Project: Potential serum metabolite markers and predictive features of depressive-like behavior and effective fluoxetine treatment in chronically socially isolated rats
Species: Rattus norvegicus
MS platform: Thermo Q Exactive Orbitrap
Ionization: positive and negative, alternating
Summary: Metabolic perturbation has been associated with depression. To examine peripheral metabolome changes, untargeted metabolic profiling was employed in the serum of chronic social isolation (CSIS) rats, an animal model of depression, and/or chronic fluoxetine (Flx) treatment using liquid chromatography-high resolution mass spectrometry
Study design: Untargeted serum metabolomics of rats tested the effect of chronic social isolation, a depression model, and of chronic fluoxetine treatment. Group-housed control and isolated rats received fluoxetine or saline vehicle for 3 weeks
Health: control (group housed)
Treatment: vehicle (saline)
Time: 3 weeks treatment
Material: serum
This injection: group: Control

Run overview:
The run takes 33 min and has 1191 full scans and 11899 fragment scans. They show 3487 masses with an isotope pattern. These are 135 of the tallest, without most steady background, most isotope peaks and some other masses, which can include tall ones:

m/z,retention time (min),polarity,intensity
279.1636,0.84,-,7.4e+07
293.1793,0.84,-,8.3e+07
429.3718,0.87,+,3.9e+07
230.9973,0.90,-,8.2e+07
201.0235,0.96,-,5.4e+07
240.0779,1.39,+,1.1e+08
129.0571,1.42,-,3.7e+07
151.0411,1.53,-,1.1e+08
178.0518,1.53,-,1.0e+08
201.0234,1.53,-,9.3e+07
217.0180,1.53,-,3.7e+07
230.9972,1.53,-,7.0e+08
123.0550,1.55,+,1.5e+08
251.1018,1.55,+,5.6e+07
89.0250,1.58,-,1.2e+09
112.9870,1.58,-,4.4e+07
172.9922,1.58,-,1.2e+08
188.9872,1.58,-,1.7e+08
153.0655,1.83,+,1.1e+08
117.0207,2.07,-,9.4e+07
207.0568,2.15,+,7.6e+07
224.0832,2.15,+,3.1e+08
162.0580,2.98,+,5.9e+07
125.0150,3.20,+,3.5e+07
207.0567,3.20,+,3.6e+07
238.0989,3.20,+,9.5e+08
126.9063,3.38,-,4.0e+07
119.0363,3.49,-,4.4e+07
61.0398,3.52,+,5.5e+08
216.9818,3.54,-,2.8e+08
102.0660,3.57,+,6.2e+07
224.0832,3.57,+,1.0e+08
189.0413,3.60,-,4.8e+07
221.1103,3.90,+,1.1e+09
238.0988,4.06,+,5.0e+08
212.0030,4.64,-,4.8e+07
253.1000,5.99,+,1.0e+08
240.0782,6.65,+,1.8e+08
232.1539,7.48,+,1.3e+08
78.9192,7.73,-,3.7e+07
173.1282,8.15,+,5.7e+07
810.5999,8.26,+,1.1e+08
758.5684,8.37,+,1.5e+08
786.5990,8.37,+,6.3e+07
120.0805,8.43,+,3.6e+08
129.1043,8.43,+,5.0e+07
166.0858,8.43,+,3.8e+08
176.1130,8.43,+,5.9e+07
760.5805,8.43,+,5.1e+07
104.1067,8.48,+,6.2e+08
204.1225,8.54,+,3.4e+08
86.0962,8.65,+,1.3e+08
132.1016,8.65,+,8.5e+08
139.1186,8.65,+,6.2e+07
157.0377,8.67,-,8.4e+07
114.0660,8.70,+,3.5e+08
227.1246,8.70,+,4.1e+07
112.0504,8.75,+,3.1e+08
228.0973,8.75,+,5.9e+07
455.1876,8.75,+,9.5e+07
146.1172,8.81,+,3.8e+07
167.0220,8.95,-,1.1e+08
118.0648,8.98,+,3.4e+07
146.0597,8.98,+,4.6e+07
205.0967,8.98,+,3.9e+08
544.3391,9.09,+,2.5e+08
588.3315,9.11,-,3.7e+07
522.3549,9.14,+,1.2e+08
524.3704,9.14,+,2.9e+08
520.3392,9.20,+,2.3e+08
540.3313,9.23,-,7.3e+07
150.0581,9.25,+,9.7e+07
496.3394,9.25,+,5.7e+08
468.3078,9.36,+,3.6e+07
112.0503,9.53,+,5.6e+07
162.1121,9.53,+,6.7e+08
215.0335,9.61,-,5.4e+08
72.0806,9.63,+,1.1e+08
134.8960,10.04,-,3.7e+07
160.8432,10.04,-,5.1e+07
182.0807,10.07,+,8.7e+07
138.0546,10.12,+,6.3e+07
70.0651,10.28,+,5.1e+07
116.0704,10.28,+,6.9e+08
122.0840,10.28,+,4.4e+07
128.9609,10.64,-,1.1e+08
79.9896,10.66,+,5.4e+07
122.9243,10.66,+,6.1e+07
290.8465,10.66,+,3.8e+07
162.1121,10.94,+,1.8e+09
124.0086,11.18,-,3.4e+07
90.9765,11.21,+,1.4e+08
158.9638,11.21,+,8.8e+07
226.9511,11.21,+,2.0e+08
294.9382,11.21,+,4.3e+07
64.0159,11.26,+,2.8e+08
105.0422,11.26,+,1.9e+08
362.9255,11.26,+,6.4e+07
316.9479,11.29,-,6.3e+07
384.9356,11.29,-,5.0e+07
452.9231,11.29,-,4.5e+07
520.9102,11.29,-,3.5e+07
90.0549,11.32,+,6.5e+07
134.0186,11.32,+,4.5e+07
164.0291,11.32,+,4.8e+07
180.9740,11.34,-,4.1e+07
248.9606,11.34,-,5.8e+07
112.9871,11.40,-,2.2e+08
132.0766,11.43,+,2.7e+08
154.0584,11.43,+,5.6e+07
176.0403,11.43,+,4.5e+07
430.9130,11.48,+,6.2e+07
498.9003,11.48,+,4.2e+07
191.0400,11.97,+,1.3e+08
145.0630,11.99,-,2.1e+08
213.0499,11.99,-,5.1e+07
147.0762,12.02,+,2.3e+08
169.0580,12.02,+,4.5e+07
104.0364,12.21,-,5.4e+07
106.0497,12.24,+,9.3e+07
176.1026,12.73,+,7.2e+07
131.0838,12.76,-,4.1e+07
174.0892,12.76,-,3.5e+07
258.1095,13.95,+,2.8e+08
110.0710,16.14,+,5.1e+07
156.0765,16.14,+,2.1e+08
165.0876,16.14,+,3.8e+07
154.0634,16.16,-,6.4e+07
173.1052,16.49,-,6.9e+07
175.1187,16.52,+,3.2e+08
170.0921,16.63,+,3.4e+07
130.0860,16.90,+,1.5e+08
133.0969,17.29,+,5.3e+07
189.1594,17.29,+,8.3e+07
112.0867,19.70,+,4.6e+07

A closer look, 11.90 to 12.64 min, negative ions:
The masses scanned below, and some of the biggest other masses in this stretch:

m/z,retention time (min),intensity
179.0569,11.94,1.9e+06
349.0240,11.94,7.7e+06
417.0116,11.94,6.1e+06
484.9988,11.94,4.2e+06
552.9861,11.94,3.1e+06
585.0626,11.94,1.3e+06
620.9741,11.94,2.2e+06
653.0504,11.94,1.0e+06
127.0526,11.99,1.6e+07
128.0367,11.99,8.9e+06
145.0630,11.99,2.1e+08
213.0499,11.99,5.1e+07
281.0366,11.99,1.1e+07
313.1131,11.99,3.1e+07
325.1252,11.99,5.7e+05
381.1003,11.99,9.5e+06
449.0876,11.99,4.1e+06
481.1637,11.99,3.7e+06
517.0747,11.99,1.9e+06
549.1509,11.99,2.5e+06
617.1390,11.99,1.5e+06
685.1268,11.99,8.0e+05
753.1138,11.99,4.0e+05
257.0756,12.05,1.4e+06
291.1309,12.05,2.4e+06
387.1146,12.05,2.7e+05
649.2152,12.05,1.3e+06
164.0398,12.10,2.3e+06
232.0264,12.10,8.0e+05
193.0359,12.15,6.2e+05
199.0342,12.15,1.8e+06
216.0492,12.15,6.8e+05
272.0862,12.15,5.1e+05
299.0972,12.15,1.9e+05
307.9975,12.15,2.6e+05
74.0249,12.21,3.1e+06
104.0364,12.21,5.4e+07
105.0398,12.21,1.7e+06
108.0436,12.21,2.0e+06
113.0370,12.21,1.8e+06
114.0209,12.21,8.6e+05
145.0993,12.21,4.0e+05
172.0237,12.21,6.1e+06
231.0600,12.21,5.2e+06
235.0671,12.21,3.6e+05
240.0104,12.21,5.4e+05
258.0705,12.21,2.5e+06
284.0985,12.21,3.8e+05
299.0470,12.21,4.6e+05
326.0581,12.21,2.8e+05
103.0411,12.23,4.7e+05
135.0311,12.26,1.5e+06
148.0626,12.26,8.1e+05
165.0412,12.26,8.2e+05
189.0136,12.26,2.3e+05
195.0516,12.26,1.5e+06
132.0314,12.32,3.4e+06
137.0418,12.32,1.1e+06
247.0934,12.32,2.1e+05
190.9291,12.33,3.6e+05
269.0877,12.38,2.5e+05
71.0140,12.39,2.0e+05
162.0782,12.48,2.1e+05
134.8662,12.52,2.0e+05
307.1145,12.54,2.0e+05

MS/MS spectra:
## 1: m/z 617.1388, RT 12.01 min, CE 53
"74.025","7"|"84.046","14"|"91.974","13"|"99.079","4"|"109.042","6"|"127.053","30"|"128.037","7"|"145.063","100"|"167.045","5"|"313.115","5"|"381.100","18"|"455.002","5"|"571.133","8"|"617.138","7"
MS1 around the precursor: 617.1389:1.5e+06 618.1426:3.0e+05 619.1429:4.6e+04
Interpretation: No confident formula. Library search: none.

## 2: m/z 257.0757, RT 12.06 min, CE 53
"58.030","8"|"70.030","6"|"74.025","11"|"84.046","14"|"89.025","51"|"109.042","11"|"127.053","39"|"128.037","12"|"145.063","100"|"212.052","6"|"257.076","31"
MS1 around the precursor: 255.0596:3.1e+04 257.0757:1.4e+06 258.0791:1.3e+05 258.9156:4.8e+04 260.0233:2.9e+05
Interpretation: No confident formula. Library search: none.

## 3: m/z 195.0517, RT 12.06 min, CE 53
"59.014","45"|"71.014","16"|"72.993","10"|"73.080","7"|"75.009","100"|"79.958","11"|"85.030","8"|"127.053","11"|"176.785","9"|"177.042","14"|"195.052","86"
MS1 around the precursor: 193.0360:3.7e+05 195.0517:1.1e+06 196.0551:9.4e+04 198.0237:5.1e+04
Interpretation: Tentatively Gluconic acid, O=C(O)C(O)C(O)C(O)C(O)CO or a related isomer (C6H12O7, [M-H]-). Confidence 0.68.
Candidates for C6H12O7 [M-H]-, with the chance of each: Gluconic acid, O=C(O)C(O)C(O)C(O)C(O)CO 0.47; 6-(hydroxymethyl)oxane-2,2,3,4,5-pentol, OCC1OC(O)(O)C(O)C(O)C1O 0.06; 2-[(1R)-1,2-dihydroxyethoxy]-3,4-dihydroxybutanoic acid, O=C(O)C(OC(O)CO)C(O)CO 0.05; 2-hydroperoxy-6-(hydroxymethyl)oxane-3,4,5-triol, OCC1OC(OO)C(O)C(O)C1O 0.04; not listed 0.38
Assigned peaks: 59.014 C2H3O2- (C4H8O5 lost); 71.014 C3H3O2- (C3H8O5 lost); 72.993 C2HO3- (C4H10O4 lost); 75.009 C2H3O3- (C4H8O4 lost); 85.030 C4H5O2- (C2H6O5 lost); 195.052 precursor

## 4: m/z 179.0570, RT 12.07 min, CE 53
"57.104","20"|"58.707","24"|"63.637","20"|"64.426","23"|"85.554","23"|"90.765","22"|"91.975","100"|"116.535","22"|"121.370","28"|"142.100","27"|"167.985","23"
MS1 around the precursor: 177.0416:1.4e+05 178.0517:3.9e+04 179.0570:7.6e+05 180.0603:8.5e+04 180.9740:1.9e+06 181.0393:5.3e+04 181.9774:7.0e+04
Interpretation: Ion formula probably C7H7N4O2-. A better scan would help confirm this. Much of the strong signal is not assigned to this ion.

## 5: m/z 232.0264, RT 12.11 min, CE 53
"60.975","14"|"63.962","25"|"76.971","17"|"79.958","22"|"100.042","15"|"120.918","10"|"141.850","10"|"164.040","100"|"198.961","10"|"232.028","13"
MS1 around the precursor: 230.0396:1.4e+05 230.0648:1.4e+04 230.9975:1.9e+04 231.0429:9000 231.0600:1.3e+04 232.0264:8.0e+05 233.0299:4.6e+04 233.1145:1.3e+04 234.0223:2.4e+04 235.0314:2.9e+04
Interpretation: Tentatively Methionine sulfoxide, C[S+]([O-])CCC(N)C(=O)O or a related isomer (C5H11NO3S, [M-H+HCOONa]-). This ion alone may not settle the call. Confidence 0.62.
Assigned peaks: 60.975 CHOS- (C5H10NNaO4 lost); 76.971 CHO2S- (C5H10NNaO3 lost); 100.042 C4H6NO2- (C2H5NaO3S lost); 164.040 C5H10NO3S- (CHNaO2 lost); 232.028 precursor

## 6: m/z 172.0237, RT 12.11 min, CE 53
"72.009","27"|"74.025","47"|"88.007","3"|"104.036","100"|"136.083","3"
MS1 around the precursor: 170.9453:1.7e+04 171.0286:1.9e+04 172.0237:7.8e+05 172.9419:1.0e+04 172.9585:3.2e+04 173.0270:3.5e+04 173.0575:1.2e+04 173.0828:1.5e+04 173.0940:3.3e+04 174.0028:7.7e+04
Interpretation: No confident formula. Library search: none.

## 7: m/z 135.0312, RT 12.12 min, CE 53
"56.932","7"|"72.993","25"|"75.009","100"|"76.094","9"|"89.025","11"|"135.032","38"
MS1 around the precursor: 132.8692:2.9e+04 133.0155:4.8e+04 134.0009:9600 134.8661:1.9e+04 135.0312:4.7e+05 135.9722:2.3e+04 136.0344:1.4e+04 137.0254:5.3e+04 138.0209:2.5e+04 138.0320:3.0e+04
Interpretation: Losses from the precursor: CH2O2 to 89.025. No confident formula. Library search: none.

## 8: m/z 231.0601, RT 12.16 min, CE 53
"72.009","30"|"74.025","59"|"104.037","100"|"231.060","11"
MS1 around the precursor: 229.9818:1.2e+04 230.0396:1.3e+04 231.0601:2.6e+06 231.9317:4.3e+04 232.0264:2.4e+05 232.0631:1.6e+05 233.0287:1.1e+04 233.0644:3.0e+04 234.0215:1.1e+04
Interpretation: No confident formula. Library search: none.

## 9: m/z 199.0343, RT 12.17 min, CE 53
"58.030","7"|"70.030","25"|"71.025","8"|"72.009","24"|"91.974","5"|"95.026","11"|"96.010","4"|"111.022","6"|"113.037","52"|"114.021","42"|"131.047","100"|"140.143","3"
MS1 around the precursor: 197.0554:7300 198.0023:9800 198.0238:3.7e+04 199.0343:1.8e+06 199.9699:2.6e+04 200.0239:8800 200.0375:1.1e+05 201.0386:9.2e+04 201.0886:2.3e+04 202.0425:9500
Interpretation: No confident formula. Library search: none.

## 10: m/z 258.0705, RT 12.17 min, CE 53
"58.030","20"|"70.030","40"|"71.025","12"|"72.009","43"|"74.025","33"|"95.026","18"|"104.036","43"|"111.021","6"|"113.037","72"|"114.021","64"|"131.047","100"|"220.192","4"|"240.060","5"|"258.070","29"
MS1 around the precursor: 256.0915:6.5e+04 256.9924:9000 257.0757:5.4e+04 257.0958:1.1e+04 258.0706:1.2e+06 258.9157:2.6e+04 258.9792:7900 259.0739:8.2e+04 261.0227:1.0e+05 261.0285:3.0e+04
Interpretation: No confident formula. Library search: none.

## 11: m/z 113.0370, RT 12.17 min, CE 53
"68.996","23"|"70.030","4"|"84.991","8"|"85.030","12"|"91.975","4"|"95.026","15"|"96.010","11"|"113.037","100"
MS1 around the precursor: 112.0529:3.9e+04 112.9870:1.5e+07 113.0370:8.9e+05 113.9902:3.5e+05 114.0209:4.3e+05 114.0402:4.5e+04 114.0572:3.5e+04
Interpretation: Losses from the precursor: NH3 to 96.010, H2O to 95.026. No confident formula. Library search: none. The spectrum may be mixed.

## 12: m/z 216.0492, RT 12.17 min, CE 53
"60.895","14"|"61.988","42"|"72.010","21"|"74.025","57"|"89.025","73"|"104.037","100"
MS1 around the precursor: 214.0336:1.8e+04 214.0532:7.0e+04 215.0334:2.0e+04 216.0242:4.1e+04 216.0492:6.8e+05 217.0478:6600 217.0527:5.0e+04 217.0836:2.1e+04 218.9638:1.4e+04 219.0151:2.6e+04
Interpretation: No confident formula. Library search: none.

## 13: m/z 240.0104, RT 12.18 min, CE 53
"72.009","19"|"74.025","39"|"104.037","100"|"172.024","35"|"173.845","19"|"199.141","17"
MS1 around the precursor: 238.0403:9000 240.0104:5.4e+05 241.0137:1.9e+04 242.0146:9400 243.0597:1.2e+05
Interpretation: No confident formula. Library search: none.

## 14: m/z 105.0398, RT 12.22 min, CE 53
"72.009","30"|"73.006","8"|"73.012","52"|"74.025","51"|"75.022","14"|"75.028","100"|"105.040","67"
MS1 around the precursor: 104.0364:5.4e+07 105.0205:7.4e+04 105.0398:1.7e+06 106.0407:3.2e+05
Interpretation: No confident formula. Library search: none.

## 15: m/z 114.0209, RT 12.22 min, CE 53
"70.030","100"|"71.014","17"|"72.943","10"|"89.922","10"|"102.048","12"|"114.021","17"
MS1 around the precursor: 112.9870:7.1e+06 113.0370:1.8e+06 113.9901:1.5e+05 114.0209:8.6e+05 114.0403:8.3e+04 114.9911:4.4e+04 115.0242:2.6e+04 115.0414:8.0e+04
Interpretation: No confident formula. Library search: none.

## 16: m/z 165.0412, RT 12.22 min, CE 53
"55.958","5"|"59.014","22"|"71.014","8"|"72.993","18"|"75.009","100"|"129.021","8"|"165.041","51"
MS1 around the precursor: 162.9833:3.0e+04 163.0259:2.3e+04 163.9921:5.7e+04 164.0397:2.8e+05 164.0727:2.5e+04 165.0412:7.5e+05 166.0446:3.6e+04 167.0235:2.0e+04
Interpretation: No confident formula. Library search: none.

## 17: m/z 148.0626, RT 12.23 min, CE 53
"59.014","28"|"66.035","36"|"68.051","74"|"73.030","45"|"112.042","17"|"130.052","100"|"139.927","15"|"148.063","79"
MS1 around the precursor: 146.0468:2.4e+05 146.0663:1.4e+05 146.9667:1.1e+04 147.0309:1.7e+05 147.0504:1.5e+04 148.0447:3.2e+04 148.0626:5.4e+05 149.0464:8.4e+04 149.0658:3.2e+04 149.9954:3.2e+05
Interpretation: Losses from the precursor: H2O to 130.052, 2 H2O to 112.042. No confident formula. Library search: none.

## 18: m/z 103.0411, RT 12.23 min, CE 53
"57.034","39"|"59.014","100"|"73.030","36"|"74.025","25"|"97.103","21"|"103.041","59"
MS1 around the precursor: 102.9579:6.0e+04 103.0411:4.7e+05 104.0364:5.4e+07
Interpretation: No confident formula. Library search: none.

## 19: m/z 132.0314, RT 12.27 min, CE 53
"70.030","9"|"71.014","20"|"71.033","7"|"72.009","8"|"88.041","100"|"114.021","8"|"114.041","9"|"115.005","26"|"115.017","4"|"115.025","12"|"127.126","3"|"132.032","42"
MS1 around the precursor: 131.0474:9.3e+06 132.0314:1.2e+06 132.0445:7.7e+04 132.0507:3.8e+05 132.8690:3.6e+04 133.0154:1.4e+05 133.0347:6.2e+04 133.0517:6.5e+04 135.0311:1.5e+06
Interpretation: Losses from the precursor: NH3 to 115.005, CO2 to 88.041. No confident formula. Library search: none.

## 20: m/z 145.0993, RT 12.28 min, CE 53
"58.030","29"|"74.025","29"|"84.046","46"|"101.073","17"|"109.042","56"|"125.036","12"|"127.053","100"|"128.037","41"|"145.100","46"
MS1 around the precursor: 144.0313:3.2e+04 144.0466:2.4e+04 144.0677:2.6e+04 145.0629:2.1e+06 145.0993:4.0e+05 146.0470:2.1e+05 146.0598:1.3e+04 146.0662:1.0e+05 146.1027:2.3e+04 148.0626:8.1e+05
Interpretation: No confident formula. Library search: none. The spectrum may be mixed.

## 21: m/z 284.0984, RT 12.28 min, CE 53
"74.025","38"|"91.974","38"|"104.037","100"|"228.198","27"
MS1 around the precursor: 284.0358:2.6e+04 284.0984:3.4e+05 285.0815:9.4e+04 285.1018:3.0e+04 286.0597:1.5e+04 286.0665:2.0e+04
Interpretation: Ion C9H18NO9-, likely [M-H]- of C9H19NO9; structure open. A better scan would help confirm this. Confidence 0.78.
Candidates, with the chance of each: NC(CO)C(=O)OC(O)C(O)C(O)C(O)C(O)CO as [M-H]- (in silico) 0.11; NC(CO)C(=O)OCC(O)C(O)C(O)CO as [M+HCOO]- 0.05; not listed 0.84
Assigned peaks: 74.025 C2H4NO2-; 104.037 C3H6NO3- (C6H12O6 lost)

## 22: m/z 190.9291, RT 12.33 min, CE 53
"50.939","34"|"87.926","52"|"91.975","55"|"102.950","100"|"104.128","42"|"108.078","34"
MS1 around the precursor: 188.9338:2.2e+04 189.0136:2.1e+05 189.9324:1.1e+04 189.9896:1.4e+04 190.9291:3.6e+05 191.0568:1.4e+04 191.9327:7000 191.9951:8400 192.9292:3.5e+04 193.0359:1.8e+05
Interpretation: Likely inorganic or metal-containing ion. A better scan would help confirm this. Confidence 0.78.

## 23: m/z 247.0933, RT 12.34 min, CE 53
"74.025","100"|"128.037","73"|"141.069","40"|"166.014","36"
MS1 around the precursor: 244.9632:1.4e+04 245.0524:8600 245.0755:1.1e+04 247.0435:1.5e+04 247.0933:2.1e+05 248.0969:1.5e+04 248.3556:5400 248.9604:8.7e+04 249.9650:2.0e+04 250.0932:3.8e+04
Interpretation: Ion C9H15N2O6-, likely [M-H]- of C9H16N2O6; structure open.

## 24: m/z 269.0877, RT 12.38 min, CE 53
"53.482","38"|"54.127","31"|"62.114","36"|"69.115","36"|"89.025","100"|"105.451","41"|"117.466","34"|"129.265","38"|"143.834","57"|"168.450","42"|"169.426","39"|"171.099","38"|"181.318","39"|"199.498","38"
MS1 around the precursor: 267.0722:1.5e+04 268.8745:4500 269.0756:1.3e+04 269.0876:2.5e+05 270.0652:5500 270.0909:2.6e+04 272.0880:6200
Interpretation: Ion formula probably C9H17O9-. A better scan would help confirm this. Much of the strong signal is not assigned to this ion.

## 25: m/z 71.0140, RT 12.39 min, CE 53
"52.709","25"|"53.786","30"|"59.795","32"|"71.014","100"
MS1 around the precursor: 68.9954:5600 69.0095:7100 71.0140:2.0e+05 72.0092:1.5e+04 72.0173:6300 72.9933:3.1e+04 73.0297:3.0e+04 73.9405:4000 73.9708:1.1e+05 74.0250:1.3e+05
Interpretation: Ion formula probably C3H3O2-. This ion alone may not settle the call.

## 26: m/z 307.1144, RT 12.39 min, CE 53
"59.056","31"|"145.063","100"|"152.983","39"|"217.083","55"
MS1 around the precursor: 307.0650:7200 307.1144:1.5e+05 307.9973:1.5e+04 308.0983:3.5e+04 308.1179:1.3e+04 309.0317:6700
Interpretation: Ion formula probably C11H19N2O8-. This ion alone may not settle the call. Confidence 0.69.
Assigned peaks: 145.063 C5H9N2O3- (C6H10O5 lost); 217.083 C8H13N2O5- (C3H6O3 lost)

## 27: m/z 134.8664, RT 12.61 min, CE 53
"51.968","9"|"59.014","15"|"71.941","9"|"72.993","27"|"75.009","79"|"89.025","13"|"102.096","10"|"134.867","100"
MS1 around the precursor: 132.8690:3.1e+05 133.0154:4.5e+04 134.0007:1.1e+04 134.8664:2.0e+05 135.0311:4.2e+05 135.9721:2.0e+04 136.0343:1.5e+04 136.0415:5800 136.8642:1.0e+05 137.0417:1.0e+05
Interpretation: No confident formula. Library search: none. The spectrum may be mixed.

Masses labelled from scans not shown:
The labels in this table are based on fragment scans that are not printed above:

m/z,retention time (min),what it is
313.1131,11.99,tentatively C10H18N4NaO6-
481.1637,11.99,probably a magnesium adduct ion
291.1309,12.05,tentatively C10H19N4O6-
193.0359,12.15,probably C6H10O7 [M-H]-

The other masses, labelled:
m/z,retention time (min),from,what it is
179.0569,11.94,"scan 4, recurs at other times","tentatively C7H7N4O2- (the spectrum may be mixed) (perhaps background, or a peak's tail)"
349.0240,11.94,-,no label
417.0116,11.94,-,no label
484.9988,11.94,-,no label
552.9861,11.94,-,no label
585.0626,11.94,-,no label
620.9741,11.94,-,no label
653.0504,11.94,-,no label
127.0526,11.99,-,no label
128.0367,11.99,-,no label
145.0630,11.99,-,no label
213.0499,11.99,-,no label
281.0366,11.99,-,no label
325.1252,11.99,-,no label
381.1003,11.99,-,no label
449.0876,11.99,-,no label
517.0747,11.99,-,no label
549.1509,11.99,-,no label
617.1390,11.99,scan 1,no label
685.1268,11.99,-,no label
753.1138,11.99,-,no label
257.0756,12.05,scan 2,no label
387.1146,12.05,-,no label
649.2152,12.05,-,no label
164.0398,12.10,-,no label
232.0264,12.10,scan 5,"tentatively Methionine sulfoxide or an isomer, C5H11NO3S [M-H+HCOONa]-"
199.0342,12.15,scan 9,no label
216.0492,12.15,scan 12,no label
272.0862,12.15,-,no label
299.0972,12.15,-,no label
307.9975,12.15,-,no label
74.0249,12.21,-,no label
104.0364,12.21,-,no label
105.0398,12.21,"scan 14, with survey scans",probably an isotope peak of 104.0364
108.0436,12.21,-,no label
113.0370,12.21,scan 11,no label
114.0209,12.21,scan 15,no label
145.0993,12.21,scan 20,no label
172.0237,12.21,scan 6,no label
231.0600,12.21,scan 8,no label
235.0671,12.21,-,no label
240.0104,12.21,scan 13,no label
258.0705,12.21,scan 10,no label
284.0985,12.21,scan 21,probably C9H19NO9 [M-H]-
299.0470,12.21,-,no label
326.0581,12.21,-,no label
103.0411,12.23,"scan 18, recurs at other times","no label (perhaps background, or a peak's tail)"
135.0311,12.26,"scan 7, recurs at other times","no label (perhaps background, or a peak's tail)"
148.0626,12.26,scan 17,no label
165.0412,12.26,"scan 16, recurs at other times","no label (perhaps background, or a peak's tail)"
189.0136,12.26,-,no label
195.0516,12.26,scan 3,"tentatively Gluconic acid or an isomer, C6H12O7 [M-H]-"
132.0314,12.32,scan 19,no label
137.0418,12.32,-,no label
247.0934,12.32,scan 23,probably C9H16N2O6 [M-H]-
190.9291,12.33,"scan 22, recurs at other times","probably an inorganic or metal-containing ion (perhaps background, or a peak's tail)"
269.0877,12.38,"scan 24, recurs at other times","tentatively C9H17O9- (the spectrum may be mixed) (perhaps background, or a peak's tail)"
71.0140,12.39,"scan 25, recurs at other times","tentatively C3H3O2- (perhaps background, or a peak's tail)"
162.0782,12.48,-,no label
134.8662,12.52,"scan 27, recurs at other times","no label (perhaps background, or a peak's tail)"
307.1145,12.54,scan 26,tentatively C11H19N2O8-